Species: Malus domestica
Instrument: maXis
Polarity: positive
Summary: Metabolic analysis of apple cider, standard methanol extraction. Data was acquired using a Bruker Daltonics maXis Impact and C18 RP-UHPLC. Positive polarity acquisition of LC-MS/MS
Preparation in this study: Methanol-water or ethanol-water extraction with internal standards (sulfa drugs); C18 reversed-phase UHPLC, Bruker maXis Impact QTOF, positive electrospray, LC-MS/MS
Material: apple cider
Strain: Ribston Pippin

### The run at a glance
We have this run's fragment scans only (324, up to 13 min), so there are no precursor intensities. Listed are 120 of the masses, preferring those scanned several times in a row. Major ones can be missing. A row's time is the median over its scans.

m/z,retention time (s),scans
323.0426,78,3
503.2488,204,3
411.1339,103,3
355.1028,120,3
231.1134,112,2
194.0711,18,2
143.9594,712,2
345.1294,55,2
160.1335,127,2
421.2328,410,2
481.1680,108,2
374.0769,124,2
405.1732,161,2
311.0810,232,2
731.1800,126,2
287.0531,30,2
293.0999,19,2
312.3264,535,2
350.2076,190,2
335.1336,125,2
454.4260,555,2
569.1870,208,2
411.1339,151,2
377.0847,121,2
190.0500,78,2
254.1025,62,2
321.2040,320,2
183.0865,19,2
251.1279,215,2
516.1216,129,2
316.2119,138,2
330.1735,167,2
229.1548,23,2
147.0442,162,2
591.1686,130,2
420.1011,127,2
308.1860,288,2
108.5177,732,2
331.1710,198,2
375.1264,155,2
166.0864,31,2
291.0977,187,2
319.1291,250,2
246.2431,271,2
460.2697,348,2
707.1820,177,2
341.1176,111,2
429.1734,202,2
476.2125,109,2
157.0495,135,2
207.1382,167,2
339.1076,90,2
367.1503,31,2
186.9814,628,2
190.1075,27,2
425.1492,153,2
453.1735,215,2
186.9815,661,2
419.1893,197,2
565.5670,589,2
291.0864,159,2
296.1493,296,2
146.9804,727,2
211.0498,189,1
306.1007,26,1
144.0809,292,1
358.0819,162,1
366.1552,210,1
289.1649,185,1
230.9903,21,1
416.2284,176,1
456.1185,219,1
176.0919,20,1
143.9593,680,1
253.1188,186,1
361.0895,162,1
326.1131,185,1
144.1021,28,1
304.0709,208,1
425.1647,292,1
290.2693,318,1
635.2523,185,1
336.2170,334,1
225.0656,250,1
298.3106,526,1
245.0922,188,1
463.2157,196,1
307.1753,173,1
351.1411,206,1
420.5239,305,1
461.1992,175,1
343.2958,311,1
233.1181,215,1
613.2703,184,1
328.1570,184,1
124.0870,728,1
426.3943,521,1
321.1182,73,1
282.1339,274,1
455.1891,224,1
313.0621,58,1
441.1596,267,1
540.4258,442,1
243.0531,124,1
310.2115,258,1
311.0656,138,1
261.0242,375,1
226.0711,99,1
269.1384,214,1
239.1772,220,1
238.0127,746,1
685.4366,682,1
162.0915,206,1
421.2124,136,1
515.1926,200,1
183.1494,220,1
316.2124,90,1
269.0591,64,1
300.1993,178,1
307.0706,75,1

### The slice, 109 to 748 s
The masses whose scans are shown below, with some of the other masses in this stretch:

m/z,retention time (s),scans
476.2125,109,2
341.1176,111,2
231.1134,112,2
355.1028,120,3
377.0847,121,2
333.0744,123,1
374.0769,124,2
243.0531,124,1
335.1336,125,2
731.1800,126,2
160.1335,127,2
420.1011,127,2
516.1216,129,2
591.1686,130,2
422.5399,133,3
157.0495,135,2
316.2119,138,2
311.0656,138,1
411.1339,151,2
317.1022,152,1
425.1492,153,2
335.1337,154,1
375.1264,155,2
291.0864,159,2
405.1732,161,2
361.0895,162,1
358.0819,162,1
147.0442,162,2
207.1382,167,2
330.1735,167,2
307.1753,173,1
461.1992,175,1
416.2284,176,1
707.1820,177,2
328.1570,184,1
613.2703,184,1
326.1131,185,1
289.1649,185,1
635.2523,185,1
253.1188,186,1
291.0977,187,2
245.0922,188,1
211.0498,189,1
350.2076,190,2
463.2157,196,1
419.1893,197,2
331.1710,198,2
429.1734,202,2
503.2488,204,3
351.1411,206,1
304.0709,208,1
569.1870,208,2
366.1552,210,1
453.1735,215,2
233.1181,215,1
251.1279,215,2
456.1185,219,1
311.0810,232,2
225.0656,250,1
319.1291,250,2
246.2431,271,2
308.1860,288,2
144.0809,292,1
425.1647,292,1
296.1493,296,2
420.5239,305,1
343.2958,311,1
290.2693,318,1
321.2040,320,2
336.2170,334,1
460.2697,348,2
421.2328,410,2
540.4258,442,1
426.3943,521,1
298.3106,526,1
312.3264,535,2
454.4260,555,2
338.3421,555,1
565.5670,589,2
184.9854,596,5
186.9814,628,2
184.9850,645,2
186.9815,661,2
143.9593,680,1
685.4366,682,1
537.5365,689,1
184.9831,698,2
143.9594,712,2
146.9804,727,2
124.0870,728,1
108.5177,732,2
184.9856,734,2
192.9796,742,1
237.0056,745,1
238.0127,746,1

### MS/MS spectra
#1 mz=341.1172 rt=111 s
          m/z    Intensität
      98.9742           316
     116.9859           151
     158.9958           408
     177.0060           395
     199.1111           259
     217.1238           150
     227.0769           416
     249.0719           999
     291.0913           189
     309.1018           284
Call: Probably not a sample metabolite as such: calcium adduct ion, CaC17H21N2O3+.

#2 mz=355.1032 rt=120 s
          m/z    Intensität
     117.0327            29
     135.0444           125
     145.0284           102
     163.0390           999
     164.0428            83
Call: Neutral formula C16H18O9 ([M+H]+); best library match Chlorogenic Acid, SMILES O=C(C=Cc1ccc(O)c(O)c1)OC1CC(O)(C(=O)O)CC(O)C1O. The spectrum does not separate it from Cryptochlorogenic acid (O=C(C=Cc1ccc(O)c(O)c1)OC1C(O)CC(O)(C(=O)O)CC1O). Class: Organooxygen compounds.
Annotated peaks:
  163.0390: C9H7O3+
  145.0284: C9H5O2+
  135.0444: C8H7O2+
  117.0327: C8H5O+

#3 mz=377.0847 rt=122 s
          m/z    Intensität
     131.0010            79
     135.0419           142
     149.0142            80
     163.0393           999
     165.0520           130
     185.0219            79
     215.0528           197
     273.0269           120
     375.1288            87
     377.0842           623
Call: Comes out with scan 2, and the two masses fit one molecule, C16H18O9, as [M+H]+ there and [M+Na]+ here. [M+Na]+ of C16H18O9; best candidate, uncertain: Chlorogenic Acid, O=C(C=Cc1ccc(O)c(O)c1)OC1CC(O)(C(=O)O)CC(O)C1O.
Annotated peaks:
  377.0842: C16H18NaO9+ precursor
  215.0528: C7H12NaO6+
  185.0219: C9H6NaO3+
  165.0520: C7H10NaO3+
  163.0393: C9H7O3+
  135.0419: C6H8NaO2+
Chance of each structure for C16H18O9 [M+Na]+:
  Chlorogenic Acid, O=C(C=Cc1ccc(O)c(O)c1)OC1CC(O)(C(=O)O)CC(O)C1O (0.67)
  Cryptochlorogenic acid, O=C(C=Cc1ccc(O)c(O)c1)OC1C(O)CC(O)(C(=O)O)CC1O (0.15)
  1-Caffeoylquinic acid, O=C(C=Cc1ccc(O)c(O)c1)OC1(C(=O)O)CC(O)C(O)C(O)C1 (0.03)
  something else (0.15)

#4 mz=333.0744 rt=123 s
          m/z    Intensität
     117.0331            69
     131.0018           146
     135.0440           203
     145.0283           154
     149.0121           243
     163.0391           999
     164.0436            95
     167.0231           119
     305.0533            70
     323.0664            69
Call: Probably not a sample metabolite as such: calcium adduct ion, CaC8H22N2O7Cl+.

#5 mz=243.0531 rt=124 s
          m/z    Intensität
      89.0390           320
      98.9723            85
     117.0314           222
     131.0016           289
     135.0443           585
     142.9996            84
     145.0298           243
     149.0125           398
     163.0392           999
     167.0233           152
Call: Probably not a sample metabolite as such: calcium adduct ion, CaC7H13N3O4+.

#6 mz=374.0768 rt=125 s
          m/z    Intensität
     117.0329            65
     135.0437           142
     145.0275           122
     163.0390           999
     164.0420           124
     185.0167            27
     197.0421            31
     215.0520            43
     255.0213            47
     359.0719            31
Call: No confident formula. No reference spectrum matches.

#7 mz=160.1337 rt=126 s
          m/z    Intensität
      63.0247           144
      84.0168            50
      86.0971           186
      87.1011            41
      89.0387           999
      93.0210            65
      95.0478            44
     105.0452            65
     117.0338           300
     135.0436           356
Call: Tentative composition C8H18NO2+. Much of the strong signal is not assigned to this ion.

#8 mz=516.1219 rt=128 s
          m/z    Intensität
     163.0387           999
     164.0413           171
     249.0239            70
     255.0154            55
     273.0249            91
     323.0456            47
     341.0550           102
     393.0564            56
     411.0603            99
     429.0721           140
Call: Ranked ion formulas (unconfirmed): C25H21F3N3O4S+, score 0.43. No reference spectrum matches.

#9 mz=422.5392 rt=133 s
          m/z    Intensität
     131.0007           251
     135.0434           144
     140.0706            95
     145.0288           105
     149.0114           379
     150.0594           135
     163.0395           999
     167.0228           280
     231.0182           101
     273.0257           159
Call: Fragments with one fitting formula: 140.0706 C7H10NO2+. No confident formula. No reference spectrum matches.

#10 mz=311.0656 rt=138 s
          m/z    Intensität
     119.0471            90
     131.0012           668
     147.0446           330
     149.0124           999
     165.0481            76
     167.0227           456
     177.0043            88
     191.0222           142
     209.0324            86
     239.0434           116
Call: Reads as metal adduct ion.

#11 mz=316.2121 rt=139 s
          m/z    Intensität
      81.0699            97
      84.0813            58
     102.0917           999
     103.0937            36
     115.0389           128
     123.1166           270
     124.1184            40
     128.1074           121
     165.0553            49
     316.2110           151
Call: Likely formula C16H29NO5 ([M+H]+, ion C16H30NO5+). Likely class: Fatty Acyls.
Annotated peaks:
  316.2110: C16H30NO5+ precursor
  165.0553: C9H9O3+
  128.1074: C7H14NO+
  123.1166: C9H15+
  115.0389: C5H7O3+
  102.0917: C5H12NO+
  84.0813: C5H10N+
  81.0699: C6H9+
Chance of each structure for C16H29NO5 [M+H]+:
  COC(=O)CCC(=O)OCCN1C(C)(C)CC(O)CC1(C)C (0.11)
  CC1(C)CC(OC(=O)CCCC(=O)O)CC(C)(C)N1CCO (in silico) (0.03)
  COC(=O)CCC(=O)OC1CC(C)(C)N(CCO)C(C)(C)C1 (in silico) (0.03)
  something else (0.83)

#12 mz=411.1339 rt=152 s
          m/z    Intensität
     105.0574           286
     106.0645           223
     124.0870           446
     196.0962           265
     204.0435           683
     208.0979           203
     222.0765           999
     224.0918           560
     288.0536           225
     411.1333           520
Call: Likely formula C17H22N4O6S ([M+H]+, ion C17H23N4O6S+).
Annotated peaks:
  411.1333: C17H23N4O6S+ precursor
  288.0536: C11H14NO6S+
  224.0918: C11H14NO4+
  222.0765: C11H12NO4+
  208.0979: C11H14NO3+
  204.0435: C6H10N3O3S+
  196.0962: C10H14NO3+
  124.0870: C6H10N3+
  106.0645: C7H8N+
  105.0574: C7H7N+•
Chance of each structure for C17H22N4O6S [M+H]+:
  Cc1cc(C)nc(NS(=O)(=O)c2ccc(NCC(=O)C(O)C(O)CO)cc2)n1 (in silico) (0.11)
  something else (0.89)

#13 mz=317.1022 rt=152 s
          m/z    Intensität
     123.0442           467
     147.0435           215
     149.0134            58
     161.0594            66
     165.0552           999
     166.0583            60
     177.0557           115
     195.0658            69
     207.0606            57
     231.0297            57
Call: Likely formula C17H16O6 ([M+H]+, ion C17H17O6+).
Annotated peaks:
  231.0297: C12H7O5+ (loss of C5H10O)
  195.0658: C10H11O4+
  177.0557: C10H9O3+
  165.0552: C9H9O3+
  161.0594: C10H9O2+
  147.0435: C9H7O2+
  123.0442: C7H7O2+

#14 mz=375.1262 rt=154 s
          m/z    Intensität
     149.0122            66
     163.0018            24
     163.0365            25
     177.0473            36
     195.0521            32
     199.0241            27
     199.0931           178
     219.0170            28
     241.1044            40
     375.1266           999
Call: Composition C14H24NaO10+; not identified further. This scan alone may not settle the call.

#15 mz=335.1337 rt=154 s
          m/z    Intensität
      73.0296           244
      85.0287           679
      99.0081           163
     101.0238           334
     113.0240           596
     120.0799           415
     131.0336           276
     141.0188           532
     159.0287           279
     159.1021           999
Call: Mass differences fit C6H8O6 to 159.1021. Fragments with one fitting formula: 159.1021 C8H15O3+, 141.0188 C6H5O4+, 113.0240 C5H5O3+, 101.0238 C4H5O3+, 99.0081 C4H3O3+, 85.0287 C4H5O2+. No confident formula. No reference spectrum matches.

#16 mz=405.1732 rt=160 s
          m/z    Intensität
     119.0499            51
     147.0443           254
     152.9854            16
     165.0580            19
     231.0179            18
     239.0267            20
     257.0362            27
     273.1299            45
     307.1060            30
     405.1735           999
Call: Mass differences fit C5H8O4 to 273.1299. No confident formula. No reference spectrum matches.

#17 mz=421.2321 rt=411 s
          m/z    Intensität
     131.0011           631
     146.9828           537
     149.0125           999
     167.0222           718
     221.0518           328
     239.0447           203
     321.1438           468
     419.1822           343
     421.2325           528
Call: Composition C18H39NaO7P+; not identified further. This scan alone may not settle the call.

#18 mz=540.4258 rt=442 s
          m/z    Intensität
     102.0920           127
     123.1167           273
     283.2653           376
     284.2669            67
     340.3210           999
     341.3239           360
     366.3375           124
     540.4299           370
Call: Likely formula C31H57NO6 ([M+H]+, ion C31H58NO6+).
Annotated peaks:
  540.4299: C31H58NO6+ precursor
  366.3375: C23H44NO2+
  340.3210: C21H42NO2+
  123.1167: C9H15+
  102.0920: C5H12NO+
Chance of each structure for C31H57NO6 [M+H]+:
  CCCCCCCCCCCCCCCC(=O)OCCN1C(C)(C)CC(OC(=O)CCC(=O)O)CC1(C)C (in silico) (0.23)
  something else (0.77)

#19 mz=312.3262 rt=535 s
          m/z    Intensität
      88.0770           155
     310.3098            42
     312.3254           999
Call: Composition C20H42NO+; not identified further. This scan alone may not settle the call.

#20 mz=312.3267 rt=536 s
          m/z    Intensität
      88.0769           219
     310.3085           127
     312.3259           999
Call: Composition C20H42NO+; not identified further. This scan alone may not settle the call.

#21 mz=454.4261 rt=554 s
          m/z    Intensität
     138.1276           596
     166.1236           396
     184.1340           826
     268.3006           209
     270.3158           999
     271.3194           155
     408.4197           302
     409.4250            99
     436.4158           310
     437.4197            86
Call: [M+H]+ of C28H55NO3; a weak lead is 10-(octadecylamino)-10-oxodecanoic acid, CCCCCCCCCCCCCCCCCCNC(=O)CCCCCCCCC(=O)O or something close to it. Likely class: Fatty Acyls.
Annotated peaks:
  436.4158: C28H54NO2+ (loss of H2O)
  408.4197: C27H54NO+ (loss of CH2O2)
  270.3158: C18H40N+
  268.3006: C18H38N+
  184.1340: C10H18NO2+
  166.1236: C10H16NO+
  138.1276: C9H16N+

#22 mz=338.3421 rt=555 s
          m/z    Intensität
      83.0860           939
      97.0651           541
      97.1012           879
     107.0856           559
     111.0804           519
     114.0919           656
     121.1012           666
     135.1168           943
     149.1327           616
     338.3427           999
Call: Likely formula C22H43NO ([M+H]+, ion C22H44NO+). Likely class: Fatty Acyls.
Annotated peaks:
  338.3427: C22H44NO+ precursor
  149.1327: C11H17+
  135.1168: C10H15+
  121.1012: C9H13+
  114.0919: C6H12NO+
  111.0804: C7H11O+
  107.0856: C8H11+
  97.1012: C7H13+
  97.0651: C6H9O+
  83.0860: C6H11+

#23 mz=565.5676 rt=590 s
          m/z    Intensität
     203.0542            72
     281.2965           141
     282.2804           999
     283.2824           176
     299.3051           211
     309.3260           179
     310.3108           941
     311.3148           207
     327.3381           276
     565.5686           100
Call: Composition C36H73N2O2+; not identified further. Likely class: Fatty Acyls.
Annotated peaks:
  565.5686: C36H73N2O2+ precursor
  327.3381: C20H43N2O+
  310.3108: C20H40NO+
  309.3260: C20H41N2+
  299.3051: C18H39N2O+

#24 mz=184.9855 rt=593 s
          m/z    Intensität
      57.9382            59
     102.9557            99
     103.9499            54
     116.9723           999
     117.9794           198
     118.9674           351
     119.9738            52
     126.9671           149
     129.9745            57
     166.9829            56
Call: Reads as inorganic or metal-containing ion.

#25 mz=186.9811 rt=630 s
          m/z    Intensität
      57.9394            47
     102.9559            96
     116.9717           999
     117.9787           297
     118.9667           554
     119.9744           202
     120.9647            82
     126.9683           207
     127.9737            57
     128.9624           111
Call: Reads as inorganic or metal-containing ion.

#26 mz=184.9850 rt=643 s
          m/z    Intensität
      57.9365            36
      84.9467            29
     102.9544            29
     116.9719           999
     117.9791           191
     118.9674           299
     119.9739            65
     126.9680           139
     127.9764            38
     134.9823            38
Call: Reads as inorganic or metal-containing ion.

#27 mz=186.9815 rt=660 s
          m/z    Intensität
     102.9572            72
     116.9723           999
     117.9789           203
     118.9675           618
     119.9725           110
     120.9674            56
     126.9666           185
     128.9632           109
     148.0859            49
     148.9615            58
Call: Reads as inorganic or metal-containing ion.

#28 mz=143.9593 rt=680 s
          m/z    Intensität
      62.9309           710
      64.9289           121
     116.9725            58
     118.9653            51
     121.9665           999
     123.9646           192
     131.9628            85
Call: Reads as inorganic or metal-containing ion.

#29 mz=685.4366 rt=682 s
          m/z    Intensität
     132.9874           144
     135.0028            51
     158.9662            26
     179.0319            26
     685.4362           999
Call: Composition C42H63NaO4P+; not identified further. Another ion of the same compound would help confirm this.

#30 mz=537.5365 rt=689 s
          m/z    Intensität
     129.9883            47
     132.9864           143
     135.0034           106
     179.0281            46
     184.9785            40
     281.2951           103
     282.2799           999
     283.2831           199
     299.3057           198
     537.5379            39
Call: [M+H]+ of C34H68N2O2; a weak lead is N-[2-(hexadecanoylamino)ethyl]hexadecanamide, CCCCCCCCCCCCCCCC(=O)NCCNC(=O)CCCCCCCCCCCCCCC or something close to it. Likely class: Fatty Acyls. This scan alone may not settle the call.
Annotated peaks:
  537.5379: C34H69N2O2+ precursor
  299.3057: C18H39N2O+
  282.2799: C18H36NO+
  281.2951: C18H37N2+

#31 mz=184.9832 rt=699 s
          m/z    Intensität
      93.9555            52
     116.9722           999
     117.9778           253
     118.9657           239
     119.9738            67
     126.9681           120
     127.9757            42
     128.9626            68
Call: Reads as inorganic or metal-containing ion.

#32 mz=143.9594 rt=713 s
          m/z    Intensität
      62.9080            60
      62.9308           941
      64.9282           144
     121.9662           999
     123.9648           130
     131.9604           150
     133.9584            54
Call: Reads as inorganic or metal-containing ion.

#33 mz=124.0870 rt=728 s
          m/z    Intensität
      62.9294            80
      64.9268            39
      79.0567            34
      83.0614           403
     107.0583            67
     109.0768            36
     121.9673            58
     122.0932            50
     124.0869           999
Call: Composition C6H10N3+; not identified further. This scan alone may not settle the call.
Annotated peaks:
  124.0869: C6H10N3+ precursor
  83.0614: C4H7N2+ (loss of C2H3N)

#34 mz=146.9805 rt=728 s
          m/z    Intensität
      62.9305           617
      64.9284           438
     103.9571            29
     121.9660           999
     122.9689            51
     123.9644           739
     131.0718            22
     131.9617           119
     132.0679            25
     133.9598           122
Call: Reads as inorganic or metal-containing ion.

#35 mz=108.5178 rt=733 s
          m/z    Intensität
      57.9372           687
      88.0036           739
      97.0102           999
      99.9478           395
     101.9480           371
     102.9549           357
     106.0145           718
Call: Reads as inorganic or metal-containing ion. This scan alone may not settle the call.

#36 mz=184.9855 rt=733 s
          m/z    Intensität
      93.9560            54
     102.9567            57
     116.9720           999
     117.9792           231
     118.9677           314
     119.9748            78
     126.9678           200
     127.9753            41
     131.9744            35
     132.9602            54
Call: Reads as inorganic or metal-containing ion.

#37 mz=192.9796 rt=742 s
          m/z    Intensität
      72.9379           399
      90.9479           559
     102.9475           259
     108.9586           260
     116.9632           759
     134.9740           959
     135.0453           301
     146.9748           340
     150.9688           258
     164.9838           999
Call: Reads as inorganic or metal-containing ion.

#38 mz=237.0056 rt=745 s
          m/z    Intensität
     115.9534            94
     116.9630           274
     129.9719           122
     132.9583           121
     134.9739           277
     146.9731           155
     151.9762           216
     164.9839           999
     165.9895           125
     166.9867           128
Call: Reads as inorganic or metal-containing ion.

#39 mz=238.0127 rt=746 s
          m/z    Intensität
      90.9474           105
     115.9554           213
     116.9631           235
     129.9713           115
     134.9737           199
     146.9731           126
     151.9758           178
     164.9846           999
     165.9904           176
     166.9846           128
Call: Reads as inorganic or metal-containing ion.

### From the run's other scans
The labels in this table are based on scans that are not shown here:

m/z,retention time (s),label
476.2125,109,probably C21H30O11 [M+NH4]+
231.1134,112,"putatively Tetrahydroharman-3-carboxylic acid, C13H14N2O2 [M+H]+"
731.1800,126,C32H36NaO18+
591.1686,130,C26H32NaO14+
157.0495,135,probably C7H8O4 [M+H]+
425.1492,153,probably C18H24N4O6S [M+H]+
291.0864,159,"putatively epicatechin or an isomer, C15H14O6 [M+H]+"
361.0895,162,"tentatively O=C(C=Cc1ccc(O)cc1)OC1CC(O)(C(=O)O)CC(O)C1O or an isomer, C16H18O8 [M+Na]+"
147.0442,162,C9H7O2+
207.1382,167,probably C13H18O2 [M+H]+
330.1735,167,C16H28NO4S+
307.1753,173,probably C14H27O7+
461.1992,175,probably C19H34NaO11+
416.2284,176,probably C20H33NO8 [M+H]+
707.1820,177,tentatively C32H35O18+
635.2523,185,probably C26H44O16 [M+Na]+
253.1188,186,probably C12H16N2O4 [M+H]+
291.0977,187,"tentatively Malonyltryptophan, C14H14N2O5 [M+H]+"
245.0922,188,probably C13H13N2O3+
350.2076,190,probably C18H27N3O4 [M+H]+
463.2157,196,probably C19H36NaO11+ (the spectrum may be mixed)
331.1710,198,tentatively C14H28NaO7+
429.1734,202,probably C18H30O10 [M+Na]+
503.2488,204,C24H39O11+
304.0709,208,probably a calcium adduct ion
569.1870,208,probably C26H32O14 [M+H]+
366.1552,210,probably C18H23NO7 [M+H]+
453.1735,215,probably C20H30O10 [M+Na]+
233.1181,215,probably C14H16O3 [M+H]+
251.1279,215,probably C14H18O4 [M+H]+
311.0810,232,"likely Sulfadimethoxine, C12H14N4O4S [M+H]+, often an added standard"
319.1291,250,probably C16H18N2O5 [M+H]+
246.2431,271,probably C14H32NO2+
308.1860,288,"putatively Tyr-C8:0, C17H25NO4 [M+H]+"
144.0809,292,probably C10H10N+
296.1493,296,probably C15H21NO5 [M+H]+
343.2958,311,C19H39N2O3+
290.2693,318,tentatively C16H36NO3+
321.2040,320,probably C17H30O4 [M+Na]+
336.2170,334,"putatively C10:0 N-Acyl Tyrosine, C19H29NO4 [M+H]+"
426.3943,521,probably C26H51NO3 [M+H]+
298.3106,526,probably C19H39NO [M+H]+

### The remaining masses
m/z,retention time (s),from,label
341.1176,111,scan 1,probably a calcium adduct ion
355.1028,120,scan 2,"putatively Chlorogenic Acid or an isomer, C16H18O9 [M+H]+"
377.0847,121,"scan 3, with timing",probably [M+Na]+ of the molecule that gives 355.1028 (putatively Chlorogenic Acid or an isomer)
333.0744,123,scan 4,probably a calcium adduct ion
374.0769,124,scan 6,unassigned
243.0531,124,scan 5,probably a calcium adduct ion
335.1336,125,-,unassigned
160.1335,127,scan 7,tentatively C8H18NO2+ (the spectrum may be mixed)
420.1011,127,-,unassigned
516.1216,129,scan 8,unassigned
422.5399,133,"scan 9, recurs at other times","unassigned (perhaps background, or a peak's tail)"
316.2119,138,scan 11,probably C16H29NO5 [M+H]+
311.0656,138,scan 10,probably a metal adduct ion
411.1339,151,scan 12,probably C17H22N4O6S [M+H]+
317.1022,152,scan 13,probably C17H16O6 [M+H]+
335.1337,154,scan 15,unassigned
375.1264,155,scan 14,probably C14H24NaO10+
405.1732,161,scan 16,unassigned
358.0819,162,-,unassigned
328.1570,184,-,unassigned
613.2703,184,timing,probably [M+H]+ of the molecule that gives 635.2523 (C26H44O16)
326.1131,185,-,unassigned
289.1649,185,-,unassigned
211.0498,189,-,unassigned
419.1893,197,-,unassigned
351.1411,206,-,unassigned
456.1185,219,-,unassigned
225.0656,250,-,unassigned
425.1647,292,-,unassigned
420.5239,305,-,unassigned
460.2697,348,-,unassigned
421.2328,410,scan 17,probably C18H39NaO7P+
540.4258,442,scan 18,probably C31H57NO6 [M+H]+
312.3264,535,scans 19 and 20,probably C20H42NO+
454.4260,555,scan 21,"tentatively 10-(octadecylamino)-10-oxodecanoic acid or an isomer, C28H55NO3 [M+H]+, usually a lab contaminant"
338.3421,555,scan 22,probably C22H43NO [M+H]+
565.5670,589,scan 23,C36H73N2O2+
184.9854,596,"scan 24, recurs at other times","probably an inorganic or metal-containing ion (perhaps background, or a peak's tail)"
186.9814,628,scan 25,probably an inorganic or metal-containing ion
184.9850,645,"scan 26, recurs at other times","probably an inorganic or metal-containing ion (perhaps background, or a peak's tail)"
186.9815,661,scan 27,probably an inorganic or metal-containing ion
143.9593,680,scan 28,probably an inorganic or metal-containing ion
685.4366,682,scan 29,probably C42H63NaO4P+
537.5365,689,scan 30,"tentatively N-[2-(hexadecanoylamino)ethyl]hexadecanamide or an isomer, C34H68N2O2 [M+H]+, usually a lab contaminant"
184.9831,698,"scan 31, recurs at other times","probably an inorganic or metal-containing ion (perhaps background, or a peak's tail)"
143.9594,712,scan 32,probably an inorganic or metal-containing ion
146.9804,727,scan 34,probably an inorganic or metal-containing ion
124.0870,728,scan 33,probably C6H10N3+
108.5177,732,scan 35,probably an inorganic or metal-containing ion
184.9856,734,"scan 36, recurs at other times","probably an inorganic or metal-containing ion (perhaps background, or a peak's tail)"
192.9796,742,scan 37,probably an inorganic or metal-containing ion
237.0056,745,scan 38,probably an inorganic or metal-containing ion
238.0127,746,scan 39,probably an inorganic or metal-containing ion

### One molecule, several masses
- At 120 s, 2 masses probably come from one molecule, putatively Chlorogenic Acid or an isomer (C16H18O9): 355.1028 [M+H]+ and 377.0847 [M+Na]+.
- At 185 s, 2 masses probably come from one molecule, C26H44O16: 635.2523 [M+Na]+ and 613.2703 [M+H]+.